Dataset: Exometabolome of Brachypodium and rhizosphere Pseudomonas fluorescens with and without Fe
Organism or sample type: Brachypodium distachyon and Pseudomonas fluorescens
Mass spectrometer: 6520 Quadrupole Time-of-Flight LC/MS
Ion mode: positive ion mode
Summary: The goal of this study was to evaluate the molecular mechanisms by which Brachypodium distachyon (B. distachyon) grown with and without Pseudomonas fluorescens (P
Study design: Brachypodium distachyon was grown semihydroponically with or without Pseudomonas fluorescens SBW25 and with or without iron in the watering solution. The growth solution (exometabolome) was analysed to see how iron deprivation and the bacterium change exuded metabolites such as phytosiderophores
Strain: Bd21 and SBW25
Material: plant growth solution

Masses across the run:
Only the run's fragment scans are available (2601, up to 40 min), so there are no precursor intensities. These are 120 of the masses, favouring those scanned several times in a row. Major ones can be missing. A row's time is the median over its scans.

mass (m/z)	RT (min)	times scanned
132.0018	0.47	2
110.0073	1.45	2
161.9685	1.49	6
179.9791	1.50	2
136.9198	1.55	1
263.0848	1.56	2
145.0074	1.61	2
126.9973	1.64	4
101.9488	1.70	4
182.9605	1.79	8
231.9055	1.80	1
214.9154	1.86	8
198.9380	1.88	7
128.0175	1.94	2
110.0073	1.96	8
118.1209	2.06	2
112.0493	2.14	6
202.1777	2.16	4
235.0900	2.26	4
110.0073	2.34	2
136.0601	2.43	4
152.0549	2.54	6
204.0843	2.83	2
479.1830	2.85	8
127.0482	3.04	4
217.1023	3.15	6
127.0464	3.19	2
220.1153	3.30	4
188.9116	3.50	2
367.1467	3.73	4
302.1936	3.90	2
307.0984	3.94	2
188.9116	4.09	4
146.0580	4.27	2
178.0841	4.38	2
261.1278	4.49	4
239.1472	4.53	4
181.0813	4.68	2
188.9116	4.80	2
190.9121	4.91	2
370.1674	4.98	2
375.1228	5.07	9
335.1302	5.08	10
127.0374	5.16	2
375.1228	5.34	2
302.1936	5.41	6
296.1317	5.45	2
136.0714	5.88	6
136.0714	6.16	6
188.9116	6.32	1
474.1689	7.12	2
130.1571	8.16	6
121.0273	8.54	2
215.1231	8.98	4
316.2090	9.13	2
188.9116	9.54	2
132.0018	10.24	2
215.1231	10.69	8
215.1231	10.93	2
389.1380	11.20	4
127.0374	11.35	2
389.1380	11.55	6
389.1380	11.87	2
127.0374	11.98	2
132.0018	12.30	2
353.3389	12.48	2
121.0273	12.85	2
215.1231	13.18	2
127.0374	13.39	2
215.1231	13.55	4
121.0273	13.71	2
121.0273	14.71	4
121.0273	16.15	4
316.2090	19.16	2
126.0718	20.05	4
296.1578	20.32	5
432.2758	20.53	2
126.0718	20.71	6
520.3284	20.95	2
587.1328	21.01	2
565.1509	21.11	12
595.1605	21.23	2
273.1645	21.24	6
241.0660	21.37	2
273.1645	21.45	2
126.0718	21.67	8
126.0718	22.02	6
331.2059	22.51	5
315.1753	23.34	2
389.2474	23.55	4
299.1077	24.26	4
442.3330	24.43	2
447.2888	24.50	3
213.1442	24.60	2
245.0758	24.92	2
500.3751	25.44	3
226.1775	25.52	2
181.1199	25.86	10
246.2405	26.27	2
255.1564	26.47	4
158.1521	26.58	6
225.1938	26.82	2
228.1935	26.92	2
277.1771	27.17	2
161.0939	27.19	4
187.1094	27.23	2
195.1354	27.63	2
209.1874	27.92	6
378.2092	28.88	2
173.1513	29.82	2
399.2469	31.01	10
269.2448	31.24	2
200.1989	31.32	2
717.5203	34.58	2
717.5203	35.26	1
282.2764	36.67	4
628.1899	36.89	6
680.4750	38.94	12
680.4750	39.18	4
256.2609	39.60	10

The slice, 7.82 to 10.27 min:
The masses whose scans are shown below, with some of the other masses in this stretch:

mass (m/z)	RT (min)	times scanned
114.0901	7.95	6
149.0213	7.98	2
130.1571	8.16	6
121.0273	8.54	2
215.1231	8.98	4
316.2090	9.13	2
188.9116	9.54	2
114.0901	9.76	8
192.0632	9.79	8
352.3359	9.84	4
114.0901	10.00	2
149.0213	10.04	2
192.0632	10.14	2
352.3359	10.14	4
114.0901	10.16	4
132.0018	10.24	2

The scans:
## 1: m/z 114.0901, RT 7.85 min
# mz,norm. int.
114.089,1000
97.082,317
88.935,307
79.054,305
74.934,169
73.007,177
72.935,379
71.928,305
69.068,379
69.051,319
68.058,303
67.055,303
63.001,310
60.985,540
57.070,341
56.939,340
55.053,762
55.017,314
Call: Losses from the precursor: CH3NO to 69.068, C3H9N to 55.017. Fragments with one fitting formula: 57.070 C4H9+, 55.017 C3H3O+. No confident formula. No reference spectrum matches.

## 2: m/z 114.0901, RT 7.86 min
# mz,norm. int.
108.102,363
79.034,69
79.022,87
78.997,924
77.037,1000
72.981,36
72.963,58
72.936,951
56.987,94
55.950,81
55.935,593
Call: Best ion formula, uncertain: C6H12NO+. A better scan would help confirm this. Some main peaks are unassigned, so the spectrum may be mixed.

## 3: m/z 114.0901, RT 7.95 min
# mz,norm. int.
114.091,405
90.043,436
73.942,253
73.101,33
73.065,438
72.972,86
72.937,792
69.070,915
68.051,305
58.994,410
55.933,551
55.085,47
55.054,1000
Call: Best ion formula, uncertain: C6H12NO+.

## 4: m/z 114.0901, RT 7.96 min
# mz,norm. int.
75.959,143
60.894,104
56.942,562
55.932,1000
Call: Reads as inorganic or metal-containing ion. (p = 0.80)

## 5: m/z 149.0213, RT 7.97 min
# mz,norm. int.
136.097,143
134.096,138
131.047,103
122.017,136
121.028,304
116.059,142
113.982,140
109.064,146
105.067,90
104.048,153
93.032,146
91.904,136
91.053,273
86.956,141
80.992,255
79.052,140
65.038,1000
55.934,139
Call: Best ion formula, uncertain: C8H5O3+. Some main peaks are unassigned, so the spectrum may be mixed.

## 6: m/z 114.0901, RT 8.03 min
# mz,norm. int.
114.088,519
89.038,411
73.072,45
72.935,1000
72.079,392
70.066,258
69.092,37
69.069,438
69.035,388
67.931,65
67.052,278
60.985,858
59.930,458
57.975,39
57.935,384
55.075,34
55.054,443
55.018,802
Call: Losses from the precursor: C2H2O to 72.079, CH3NO to 69.069. Fragments with one fitting formula: 72.079 C4H10N+, 69.069 C5H9+, 55.054 C4H7+, 55.018 C3H3O+. No confident formula. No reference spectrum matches.

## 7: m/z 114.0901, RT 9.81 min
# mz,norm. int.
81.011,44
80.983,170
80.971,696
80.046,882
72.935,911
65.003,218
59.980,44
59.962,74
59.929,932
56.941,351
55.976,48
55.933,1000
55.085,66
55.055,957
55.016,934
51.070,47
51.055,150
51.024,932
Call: The ion is C6H12NO+. A better scan would help confirm this. Some main peaks are unassigned, so the spectrum may be mixed.

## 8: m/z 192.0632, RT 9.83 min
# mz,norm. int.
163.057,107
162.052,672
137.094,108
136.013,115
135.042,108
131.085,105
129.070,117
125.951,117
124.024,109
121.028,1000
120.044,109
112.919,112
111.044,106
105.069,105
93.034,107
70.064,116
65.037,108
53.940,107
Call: Best ion formula, uncertain: C10H10NO3+. A better scan would help confirm this.

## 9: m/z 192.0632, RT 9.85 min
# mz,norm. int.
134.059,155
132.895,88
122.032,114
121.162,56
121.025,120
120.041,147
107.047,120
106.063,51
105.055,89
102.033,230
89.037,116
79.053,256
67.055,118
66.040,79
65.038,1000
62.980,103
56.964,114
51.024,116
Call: C10H10NO3+; most likely C10H9NO3 as [M+H]+. No structure assigned. A better scan would help confirm this. (p = 0.77).
Peak formulas, by exact mass:
  m/z 65.038 C5H5+
  m/z 67.055 C5H7+
  m/z 79.053 C6H7+
  m/z 89.037 C7H5+
  m/z 102.033 C7H4N+ (loss of C3H6O3)
  m/z 134.059 C8H8NO+ (loss of C2H2O2)

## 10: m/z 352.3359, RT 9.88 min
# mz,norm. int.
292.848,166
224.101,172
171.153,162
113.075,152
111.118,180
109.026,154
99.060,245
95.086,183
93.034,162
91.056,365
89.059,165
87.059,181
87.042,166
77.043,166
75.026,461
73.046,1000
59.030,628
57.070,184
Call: Fragments with one fitting formula: 95.086 C7H11+, 89.059 C4H9O2+, 87.042 C4H7O2+, 57.070 C4H9+. No confident formula. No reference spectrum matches.

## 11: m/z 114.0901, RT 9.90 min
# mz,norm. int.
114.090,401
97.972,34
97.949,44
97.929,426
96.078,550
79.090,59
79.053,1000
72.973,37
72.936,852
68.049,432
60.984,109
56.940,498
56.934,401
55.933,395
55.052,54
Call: C6H12NO+; most likely C6H11NO as [M+H]+. No structure assigned. Some main peaks are unassigned, so the spectrum may be mixed.

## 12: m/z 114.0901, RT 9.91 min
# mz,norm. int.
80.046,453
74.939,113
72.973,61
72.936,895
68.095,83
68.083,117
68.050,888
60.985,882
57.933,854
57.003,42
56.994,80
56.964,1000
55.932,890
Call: Reads as inorganic or metal-containing ion. (p = 0.80)

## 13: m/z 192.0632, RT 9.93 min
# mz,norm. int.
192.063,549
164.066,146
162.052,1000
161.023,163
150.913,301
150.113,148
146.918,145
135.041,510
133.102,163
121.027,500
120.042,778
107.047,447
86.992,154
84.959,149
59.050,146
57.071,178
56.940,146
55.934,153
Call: Best ion formula, uncertain: C10H10NO3+. A better scan would help confirm this.

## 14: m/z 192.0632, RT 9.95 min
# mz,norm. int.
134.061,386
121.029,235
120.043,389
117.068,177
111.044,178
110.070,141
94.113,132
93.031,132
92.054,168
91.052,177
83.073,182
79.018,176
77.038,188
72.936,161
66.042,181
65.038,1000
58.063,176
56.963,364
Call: Best ion formula, uncertain: C10H10NO3+. A better scan would help confirm this.

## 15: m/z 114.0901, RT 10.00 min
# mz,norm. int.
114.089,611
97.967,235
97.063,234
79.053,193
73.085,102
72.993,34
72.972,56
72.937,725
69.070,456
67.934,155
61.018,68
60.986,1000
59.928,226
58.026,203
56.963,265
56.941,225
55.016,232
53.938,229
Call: The ion is C6H12NO+. A better scan would help confirm this. Some main peaks are unassigned, so the spectrum may be mixed.

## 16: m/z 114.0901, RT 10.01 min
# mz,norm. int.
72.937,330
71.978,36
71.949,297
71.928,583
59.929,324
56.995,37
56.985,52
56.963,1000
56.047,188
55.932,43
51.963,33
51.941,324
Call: Best ion formula, uncertain: C6H12NO+. A better scan would help confirm this. Some main peaks are unassigned, so the spectrum may be mixed.

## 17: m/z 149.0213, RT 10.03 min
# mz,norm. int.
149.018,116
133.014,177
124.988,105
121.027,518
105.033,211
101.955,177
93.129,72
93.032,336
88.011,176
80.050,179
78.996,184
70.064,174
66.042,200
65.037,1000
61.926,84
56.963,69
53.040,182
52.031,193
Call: Losses from the precursor: CO to 121.027. Fragments with one fitting formula: 70.064 C4H8N+, 65.037 C5H5+. No confident formula. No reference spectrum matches.

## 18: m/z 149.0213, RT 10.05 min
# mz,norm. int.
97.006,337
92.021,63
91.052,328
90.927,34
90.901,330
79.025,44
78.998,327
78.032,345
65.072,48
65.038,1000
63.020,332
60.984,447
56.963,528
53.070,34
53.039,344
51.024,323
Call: Best ion formula, uncertain: C8H5O3+. A better scan would help confirm this. Some main peaks are unassigned, so the spectrum may be mixed.

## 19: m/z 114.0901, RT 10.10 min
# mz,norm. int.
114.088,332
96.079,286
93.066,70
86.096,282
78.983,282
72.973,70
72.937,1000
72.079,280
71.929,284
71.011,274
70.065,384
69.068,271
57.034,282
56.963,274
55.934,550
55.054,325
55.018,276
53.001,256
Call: C6H12NO+; most likely C6H11NO as [M+H]+. No structure assigned. Some main peaks are unassigned, so the spectrum may be mixed.

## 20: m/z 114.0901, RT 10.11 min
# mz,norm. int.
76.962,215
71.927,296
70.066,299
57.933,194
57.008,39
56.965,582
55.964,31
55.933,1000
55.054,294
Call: Reads as inorganic or metal-containing ion. (p = 0.80)

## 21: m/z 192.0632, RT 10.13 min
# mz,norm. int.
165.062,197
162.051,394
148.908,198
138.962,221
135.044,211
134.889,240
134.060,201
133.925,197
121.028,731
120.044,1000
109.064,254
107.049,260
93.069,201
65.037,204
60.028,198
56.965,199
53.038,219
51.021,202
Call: Best ion formula, uncertain: C10H10NO3+. A better scan would help confirm this.

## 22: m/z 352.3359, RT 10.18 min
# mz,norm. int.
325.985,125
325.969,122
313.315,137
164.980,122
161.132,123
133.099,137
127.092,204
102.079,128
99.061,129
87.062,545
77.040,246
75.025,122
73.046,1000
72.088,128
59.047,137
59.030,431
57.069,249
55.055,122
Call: Fragments with one fitting formula: 133.099 C10H13+, 57.069 C4H9+, 55.055 C4H7+. No confident formula. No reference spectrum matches.

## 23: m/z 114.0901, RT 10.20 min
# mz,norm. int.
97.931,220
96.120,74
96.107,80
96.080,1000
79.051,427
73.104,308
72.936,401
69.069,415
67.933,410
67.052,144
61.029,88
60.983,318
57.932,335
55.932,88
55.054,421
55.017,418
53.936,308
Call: The ion is C6H12NO+. A better scan would help confirm this.

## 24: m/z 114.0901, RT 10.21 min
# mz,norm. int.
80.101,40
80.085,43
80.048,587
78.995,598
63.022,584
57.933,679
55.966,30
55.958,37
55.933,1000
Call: Reads as inorganic or metal-containing ion. (p = 0.80)

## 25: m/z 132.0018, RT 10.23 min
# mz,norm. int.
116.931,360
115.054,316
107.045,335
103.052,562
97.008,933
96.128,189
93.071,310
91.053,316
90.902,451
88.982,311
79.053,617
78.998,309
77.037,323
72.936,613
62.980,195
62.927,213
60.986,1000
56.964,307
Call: Reads as inorganic or metal-containing ion. A better scan would help confirm this. (p = 0.75)

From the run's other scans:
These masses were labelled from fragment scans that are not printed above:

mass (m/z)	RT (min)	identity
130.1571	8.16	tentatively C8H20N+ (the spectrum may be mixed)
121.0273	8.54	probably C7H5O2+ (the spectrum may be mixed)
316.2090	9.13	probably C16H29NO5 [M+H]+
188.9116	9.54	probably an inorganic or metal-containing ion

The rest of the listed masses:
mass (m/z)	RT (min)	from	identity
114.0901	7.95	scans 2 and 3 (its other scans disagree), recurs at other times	tentatively C6H12NO+ (the spectrum may be mixed) (perhaps background, or a peak's tail)
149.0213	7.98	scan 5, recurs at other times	tentatively C8H5O3+ (the spectrum may be mixed) (perhaps background, or a peak's tail)
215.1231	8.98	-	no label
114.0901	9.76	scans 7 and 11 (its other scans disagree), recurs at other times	probably C6H11NO [M+H]+ (the spectrum may be mixed) (perhaps background, or a peak's tail)
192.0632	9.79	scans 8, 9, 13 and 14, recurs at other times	probably C10H9NO3 [M+H]+ (perhaps background, or a peak's tail)
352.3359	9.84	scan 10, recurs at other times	no label (perhaps background, or a peak's tail)
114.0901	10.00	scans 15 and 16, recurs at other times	probably C6H12NO+ (the spectrum may be mixed) (perhaps background, or a peak's tail)
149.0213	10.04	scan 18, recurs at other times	tentatively C8H5O3+ (the spectrum may be mixed) (perhaps background, or a peak's tail)
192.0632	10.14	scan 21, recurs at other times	tentatively C10H10NO3+ (perhaps background, or a peak's tail)
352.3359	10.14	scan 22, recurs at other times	no label (perhaps background, or a peak's tail)
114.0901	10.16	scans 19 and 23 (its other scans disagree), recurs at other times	probably C6H11NO [M+H]+ (the spectrum may be mixed) (perhaps background, or a peak's tail)
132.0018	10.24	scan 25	probably an inorganic or metal-containing ion